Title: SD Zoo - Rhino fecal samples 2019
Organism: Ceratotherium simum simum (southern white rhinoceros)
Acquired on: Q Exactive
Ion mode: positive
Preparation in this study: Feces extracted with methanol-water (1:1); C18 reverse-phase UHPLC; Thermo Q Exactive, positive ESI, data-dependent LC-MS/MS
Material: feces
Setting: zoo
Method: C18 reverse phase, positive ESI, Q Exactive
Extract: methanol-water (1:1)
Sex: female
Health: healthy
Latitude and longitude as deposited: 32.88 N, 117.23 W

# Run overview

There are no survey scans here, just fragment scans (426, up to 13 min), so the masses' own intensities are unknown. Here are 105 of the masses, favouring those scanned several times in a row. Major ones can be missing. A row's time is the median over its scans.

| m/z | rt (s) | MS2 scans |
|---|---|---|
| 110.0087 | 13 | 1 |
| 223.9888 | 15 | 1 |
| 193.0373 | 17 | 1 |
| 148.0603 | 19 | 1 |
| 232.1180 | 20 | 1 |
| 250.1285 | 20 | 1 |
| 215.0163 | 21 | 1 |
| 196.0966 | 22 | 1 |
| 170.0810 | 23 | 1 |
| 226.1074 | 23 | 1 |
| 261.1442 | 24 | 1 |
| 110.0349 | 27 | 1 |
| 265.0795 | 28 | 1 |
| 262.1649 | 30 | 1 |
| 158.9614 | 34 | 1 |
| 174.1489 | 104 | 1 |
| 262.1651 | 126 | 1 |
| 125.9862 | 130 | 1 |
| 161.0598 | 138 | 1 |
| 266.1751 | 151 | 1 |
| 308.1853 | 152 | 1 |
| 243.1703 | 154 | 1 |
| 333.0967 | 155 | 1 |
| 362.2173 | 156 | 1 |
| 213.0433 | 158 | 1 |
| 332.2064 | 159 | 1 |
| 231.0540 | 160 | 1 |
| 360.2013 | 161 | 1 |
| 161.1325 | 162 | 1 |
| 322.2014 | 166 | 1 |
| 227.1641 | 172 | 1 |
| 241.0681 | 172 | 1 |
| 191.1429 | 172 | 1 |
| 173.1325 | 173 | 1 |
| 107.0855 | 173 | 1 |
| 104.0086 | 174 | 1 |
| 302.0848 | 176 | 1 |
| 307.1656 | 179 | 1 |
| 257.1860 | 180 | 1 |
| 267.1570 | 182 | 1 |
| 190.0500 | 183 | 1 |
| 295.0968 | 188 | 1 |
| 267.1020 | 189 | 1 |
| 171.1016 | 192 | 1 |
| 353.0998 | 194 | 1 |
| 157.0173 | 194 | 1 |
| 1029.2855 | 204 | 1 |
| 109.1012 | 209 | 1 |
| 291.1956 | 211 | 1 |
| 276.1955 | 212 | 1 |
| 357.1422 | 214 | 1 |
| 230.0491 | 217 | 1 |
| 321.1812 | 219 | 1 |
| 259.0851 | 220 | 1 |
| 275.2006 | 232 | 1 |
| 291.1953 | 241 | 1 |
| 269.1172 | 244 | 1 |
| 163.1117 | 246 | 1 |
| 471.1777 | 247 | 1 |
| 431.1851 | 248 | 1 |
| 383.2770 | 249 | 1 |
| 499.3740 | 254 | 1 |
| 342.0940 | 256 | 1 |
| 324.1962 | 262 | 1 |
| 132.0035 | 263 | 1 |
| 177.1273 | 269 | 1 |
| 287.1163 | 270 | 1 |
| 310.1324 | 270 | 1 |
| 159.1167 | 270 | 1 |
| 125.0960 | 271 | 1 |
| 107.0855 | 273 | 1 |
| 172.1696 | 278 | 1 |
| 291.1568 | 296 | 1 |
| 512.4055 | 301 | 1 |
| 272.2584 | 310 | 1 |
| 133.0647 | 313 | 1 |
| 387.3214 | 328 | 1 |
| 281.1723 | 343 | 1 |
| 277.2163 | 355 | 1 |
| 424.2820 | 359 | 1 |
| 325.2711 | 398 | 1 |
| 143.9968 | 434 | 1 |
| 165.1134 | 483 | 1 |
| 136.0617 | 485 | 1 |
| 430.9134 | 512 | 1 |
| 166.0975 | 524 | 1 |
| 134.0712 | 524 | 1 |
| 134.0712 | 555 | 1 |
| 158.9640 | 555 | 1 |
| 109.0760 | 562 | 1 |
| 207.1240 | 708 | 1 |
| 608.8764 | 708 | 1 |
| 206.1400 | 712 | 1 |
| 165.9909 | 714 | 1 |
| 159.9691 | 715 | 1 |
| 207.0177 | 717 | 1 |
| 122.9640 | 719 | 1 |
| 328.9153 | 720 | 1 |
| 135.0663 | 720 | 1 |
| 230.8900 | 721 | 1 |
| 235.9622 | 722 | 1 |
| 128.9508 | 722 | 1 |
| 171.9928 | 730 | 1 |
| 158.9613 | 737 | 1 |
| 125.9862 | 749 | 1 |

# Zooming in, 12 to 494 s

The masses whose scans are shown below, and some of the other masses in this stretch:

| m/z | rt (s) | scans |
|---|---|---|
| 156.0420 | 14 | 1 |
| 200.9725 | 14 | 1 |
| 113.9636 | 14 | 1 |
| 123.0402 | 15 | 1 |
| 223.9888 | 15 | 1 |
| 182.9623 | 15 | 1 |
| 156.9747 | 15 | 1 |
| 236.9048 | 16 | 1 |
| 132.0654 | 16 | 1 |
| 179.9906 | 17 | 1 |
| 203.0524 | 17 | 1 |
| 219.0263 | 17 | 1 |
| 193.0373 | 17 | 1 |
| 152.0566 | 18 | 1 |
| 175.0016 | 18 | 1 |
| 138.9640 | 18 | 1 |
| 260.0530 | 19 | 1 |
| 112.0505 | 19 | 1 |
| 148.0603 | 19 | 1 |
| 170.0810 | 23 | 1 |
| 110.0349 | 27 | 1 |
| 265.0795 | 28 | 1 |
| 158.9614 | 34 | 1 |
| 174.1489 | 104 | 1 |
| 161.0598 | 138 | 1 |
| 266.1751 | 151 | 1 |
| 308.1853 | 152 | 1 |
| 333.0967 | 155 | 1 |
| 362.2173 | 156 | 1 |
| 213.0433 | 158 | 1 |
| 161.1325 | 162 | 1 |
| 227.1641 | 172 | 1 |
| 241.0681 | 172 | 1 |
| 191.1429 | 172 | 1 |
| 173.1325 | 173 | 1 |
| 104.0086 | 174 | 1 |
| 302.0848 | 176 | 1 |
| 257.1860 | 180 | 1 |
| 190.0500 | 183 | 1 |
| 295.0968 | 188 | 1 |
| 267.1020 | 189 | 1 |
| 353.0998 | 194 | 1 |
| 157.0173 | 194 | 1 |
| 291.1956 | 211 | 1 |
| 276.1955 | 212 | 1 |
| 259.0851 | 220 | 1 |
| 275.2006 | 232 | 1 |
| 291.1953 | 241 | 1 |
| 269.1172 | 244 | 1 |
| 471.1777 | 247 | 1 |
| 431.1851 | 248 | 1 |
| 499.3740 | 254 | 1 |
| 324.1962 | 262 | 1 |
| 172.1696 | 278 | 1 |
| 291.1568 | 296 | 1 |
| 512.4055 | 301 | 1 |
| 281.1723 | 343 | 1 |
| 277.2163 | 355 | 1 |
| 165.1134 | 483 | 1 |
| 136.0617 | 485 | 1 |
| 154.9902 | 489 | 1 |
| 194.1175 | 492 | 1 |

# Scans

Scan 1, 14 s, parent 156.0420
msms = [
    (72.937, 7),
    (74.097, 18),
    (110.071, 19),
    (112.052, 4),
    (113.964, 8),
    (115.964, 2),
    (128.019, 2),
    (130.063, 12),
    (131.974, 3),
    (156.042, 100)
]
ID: Reads as inorganic or metal-containing ion. A better scan would help confirm this.

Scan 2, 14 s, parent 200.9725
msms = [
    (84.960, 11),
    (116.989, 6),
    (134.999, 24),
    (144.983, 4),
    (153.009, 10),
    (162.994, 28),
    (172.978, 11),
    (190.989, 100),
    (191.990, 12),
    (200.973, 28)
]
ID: Likely calcium adduct ion: CaC8H3NO3+.

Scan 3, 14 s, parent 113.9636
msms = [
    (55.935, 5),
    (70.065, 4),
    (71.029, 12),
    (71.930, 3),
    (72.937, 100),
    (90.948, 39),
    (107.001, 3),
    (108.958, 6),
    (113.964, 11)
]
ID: Likely iron adduct ion: FeC2H4NO+.

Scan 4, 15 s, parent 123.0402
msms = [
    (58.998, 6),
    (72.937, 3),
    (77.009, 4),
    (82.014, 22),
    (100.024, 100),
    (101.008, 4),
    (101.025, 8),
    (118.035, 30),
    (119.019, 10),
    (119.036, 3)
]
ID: Likely magnesium adduct ion: MgC4H7N2O+.

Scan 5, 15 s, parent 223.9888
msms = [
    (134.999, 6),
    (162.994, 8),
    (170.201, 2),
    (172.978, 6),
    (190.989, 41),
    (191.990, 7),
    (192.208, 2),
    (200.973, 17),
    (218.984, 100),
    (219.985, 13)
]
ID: Reads as metal adduct ion.

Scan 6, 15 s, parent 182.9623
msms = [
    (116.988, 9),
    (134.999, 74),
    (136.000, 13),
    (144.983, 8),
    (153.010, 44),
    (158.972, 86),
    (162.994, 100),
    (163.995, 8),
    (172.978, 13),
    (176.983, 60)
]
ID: No confident match or formula.

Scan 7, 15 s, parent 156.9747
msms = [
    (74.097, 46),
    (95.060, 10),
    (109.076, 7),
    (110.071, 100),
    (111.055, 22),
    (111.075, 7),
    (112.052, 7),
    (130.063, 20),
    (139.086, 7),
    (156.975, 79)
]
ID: No annotation.

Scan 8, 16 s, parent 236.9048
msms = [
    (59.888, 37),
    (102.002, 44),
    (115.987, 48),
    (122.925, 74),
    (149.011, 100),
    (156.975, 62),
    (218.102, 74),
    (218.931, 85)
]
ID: Reads as inorganic or metal-containing ion.

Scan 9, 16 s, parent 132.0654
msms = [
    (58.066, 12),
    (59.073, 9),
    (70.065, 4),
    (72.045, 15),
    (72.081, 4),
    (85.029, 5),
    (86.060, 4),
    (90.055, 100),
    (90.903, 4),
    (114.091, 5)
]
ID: C5H10NO3+; most likely C5H9NO3 as [M+H]+. No structure assigned.
Ranked candidates for C5H9NO3 [M+H]+: N-Acetyl-beta-alanine, CC(=O)NCCC(=O)O, p=20% | N-acetylalanine, CC(=O)NC(C)C(=O)O, p=4% | something else, p=76%
Assigned peaks: m/z 90.055 C3H8NO2+ loss of C2H2O | m/z 86.060 C4H8NO+ loss of CH2O2 | m/z 85.029 C4H5O2+ loss of CH5NO | m/z 72.045 C3H6NO+ loss of C2H4O2 | m/z 58.066 C3H8N+ loss of C2H2O3

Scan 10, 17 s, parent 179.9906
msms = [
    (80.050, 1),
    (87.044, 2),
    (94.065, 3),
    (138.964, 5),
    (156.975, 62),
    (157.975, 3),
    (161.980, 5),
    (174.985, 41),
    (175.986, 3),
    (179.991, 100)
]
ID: Reads as inorganic or metal-containing ion.

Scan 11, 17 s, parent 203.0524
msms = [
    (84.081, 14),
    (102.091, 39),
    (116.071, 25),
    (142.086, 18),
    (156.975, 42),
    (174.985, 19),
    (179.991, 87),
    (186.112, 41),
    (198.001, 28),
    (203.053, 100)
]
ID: Unknown.

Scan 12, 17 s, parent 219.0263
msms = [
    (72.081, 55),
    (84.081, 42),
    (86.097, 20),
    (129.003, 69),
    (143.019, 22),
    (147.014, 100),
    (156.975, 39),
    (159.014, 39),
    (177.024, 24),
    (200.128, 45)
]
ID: No confident match or formula.

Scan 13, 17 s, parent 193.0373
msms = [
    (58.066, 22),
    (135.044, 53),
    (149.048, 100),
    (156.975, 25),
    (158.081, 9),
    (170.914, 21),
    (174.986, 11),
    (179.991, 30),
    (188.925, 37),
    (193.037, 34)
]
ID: C7H10KN2O2+; most likely C7H10N2O2 as [M+K]+. No structure assigned. This ion alone may not settle the call.
Assigned peaks: m/z 193.037 precursor | m/z 149.048 C6H10KN2+ loss of CO2 | m/z 58.066 C3H8N+ loss of C4H2KNO2

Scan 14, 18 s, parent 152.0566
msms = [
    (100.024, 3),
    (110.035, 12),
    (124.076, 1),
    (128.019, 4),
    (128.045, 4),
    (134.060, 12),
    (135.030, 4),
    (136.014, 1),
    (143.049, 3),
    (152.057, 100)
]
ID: Composition C5H6N5O+; not identified further.

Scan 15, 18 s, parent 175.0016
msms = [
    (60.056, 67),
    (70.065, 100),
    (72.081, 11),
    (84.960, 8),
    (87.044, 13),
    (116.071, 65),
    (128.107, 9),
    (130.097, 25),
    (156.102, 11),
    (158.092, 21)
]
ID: Unknown.

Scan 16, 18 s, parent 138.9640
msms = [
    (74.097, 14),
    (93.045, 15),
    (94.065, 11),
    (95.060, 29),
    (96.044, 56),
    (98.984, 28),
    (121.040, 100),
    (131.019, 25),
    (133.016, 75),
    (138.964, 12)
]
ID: Unassigned.

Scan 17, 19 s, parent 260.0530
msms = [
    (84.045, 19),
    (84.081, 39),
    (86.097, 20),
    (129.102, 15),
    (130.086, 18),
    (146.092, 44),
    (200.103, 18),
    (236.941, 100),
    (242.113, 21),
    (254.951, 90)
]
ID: Best ion formula, uncertain: C8H15KNO6+. This ion alone may not settle the call.

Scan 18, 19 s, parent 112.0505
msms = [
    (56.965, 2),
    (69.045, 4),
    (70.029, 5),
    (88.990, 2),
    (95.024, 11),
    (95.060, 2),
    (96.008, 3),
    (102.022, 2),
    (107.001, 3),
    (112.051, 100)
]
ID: C4H6N3O+; most likely C4H5N3O as [M+H]+. No structure assigned. Likely class: Diazines.
Ranked candidates for C4H5N3O [M+H]+: Cytosine, N=c1ccnc(O)[nH]1, p=37% | Isocytosine, Nc1nc(=O)cc[nH]1, p=13% | 1,3-dihydro-1,3,5-triazepin-2-one, O=C1NC=CN=CN1, p=5% | something else, p=45%
Assigned peaks: m/z 112.051 precursor | m/z 95.024 C4H3N2O+ loss of NH3 | m/z 70.029 C3H4NO+ loss of CH2N2 | m/z 69.045 C3H5N2+ loss of HNCO

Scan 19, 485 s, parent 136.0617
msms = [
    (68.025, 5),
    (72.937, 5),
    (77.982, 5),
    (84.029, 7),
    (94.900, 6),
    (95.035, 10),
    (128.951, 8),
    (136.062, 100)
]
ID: Composition C5H6N5+; not identified further.

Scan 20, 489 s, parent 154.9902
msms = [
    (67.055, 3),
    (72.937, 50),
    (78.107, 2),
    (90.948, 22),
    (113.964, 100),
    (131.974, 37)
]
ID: Reads as inorganic or metal-containing ion.

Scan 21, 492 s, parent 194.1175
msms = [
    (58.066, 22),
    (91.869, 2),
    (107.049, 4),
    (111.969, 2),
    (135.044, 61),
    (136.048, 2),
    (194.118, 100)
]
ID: Tentatively (4-carboxyphenyl)methyl-trimethylazanium, C[N+](C)(C)Cc1ccc(C(=O)O)cc1 (C11H16NO2, [M]+).
Ranked candidates for C11H16NO2 [M]+: (4-carboxyphenyl)methyl-trimethylazanium, C[N+](C)(C)Cc1ccc(C(=O)O)cc1, p=58% | (3-carboxyphenyl)methyl-trimethylazanium, C[N+](C)(C)Cc1cccc(C(=O)O)c1, p=6% | something else, p=36%
Assigned peaks: m/z 194.118 precursor | m/z 135.044 C8H7O2+ loss of C3H9N | m/z 107.049 C7H7O+ loss of C4H9NO | m/z 58.066 C3H8N+ loss of C8H8O2

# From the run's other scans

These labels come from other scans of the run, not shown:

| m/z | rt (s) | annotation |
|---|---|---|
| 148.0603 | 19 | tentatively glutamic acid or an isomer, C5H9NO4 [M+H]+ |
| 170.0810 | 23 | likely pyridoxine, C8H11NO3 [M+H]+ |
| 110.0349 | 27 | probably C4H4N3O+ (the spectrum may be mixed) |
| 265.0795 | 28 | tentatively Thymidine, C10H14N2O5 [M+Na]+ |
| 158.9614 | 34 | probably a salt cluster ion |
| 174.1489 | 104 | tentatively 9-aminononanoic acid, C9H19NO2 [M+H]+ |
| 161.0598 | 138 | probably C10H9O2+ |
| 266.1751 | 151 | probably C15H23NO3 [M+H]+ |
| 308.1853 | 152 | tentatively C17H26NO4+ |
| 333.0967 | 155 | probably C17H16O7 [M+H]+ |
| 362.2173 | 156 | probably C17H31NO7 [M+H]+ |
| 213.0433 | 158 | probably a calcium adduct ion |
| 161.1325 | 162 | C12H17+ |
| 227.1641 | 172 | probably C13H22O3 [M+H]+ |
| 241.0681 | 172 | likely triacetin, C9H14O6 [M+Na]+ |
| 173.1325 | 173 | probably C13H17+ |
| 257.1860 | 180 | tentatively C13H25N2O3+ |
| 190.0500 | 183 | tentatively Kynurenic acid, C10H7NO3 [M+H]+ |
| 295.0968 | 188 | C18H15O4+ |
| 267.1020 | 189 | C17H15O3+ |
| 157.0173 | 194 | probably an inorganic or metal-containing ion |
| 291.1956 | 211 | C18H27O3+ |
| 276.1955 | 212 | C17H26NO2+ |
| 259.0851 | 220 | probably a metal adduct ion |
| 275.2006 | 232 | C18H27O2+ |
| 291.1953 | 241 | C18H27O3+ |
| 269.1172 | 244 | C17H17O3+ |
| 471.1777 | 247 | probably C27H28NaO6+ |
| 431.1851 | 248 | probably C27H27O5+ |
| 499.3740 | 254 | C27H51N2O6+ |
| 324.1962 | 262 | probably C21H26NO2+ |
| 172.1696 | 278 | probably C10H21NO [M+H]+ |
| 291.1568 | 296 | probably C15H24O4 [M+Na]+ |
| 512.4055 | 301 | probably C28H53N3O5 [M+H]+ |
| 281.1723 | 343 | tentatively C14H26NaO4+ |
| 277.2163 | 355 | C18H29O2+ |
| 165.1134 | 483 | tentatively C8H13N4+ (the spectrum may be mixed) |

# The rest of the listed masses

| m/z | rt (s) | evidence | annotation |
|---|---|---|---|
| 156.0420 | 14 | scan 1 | probably an inorganic or metal-containing ion |
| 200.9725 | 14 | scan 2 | probably a calcium adduct ion |
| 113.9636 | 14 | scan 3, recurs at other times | probably an iron adduct ion (perhaps background, or a peak's tail) |
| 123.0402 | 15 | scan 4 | probably a magnesium adduct ion |
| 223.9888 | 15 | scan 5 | probably a metal adduct ion |
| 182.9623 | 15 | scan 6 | not assigned |
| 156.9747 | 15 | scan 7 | not assigned |
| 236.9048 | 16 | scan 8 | probably an inorganic or metal-containing ion |
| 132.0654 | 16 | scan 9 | probably C5H9NO3 [M+H]+ |
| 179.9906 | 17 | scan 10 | probably an inorganic or metal-containing ion |
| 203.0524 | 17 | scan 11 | not assigned |
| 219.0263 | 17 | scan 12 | not assigned |
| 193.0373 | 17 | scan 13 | probably C7H10N2O2 [M+K]+ |
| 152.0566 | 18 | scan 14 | probably C5H6N5O+ |
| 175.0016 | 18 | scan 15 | not assigned |
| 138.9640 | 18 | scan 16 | not assigned |
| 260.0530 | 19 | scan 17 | tentatively C8H15KNO6+ |
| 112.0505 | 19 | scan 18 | probably C4H5N3O [M+H]+ |
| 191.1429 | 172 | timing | probably [M+H-2H2O]+ of the molecule that gives 227.1641 (C13H22O3) |
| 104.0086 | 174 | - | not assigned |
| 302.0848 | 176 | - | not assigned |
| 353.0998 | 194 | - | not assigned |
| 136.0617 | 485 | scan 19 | probably C5H6N5+ |
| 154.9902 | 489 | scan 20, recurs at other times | probably an inorganic or metal-containing ion (perhaps background, or a peak's tail) |
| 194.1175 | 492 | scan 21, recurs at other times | tentatively (4-carboxyphenyl)methyl-trimethylazanium, C11H16NO2 [M]+, usually a lab contaminant (perhaps background, or a peak's tail) |

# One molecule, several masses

- At 172 s, 2 masses probably come from one molecule, C13H22O3: 227.1641 [M+H]+ and 191.1429 [M+H-2H2O]+.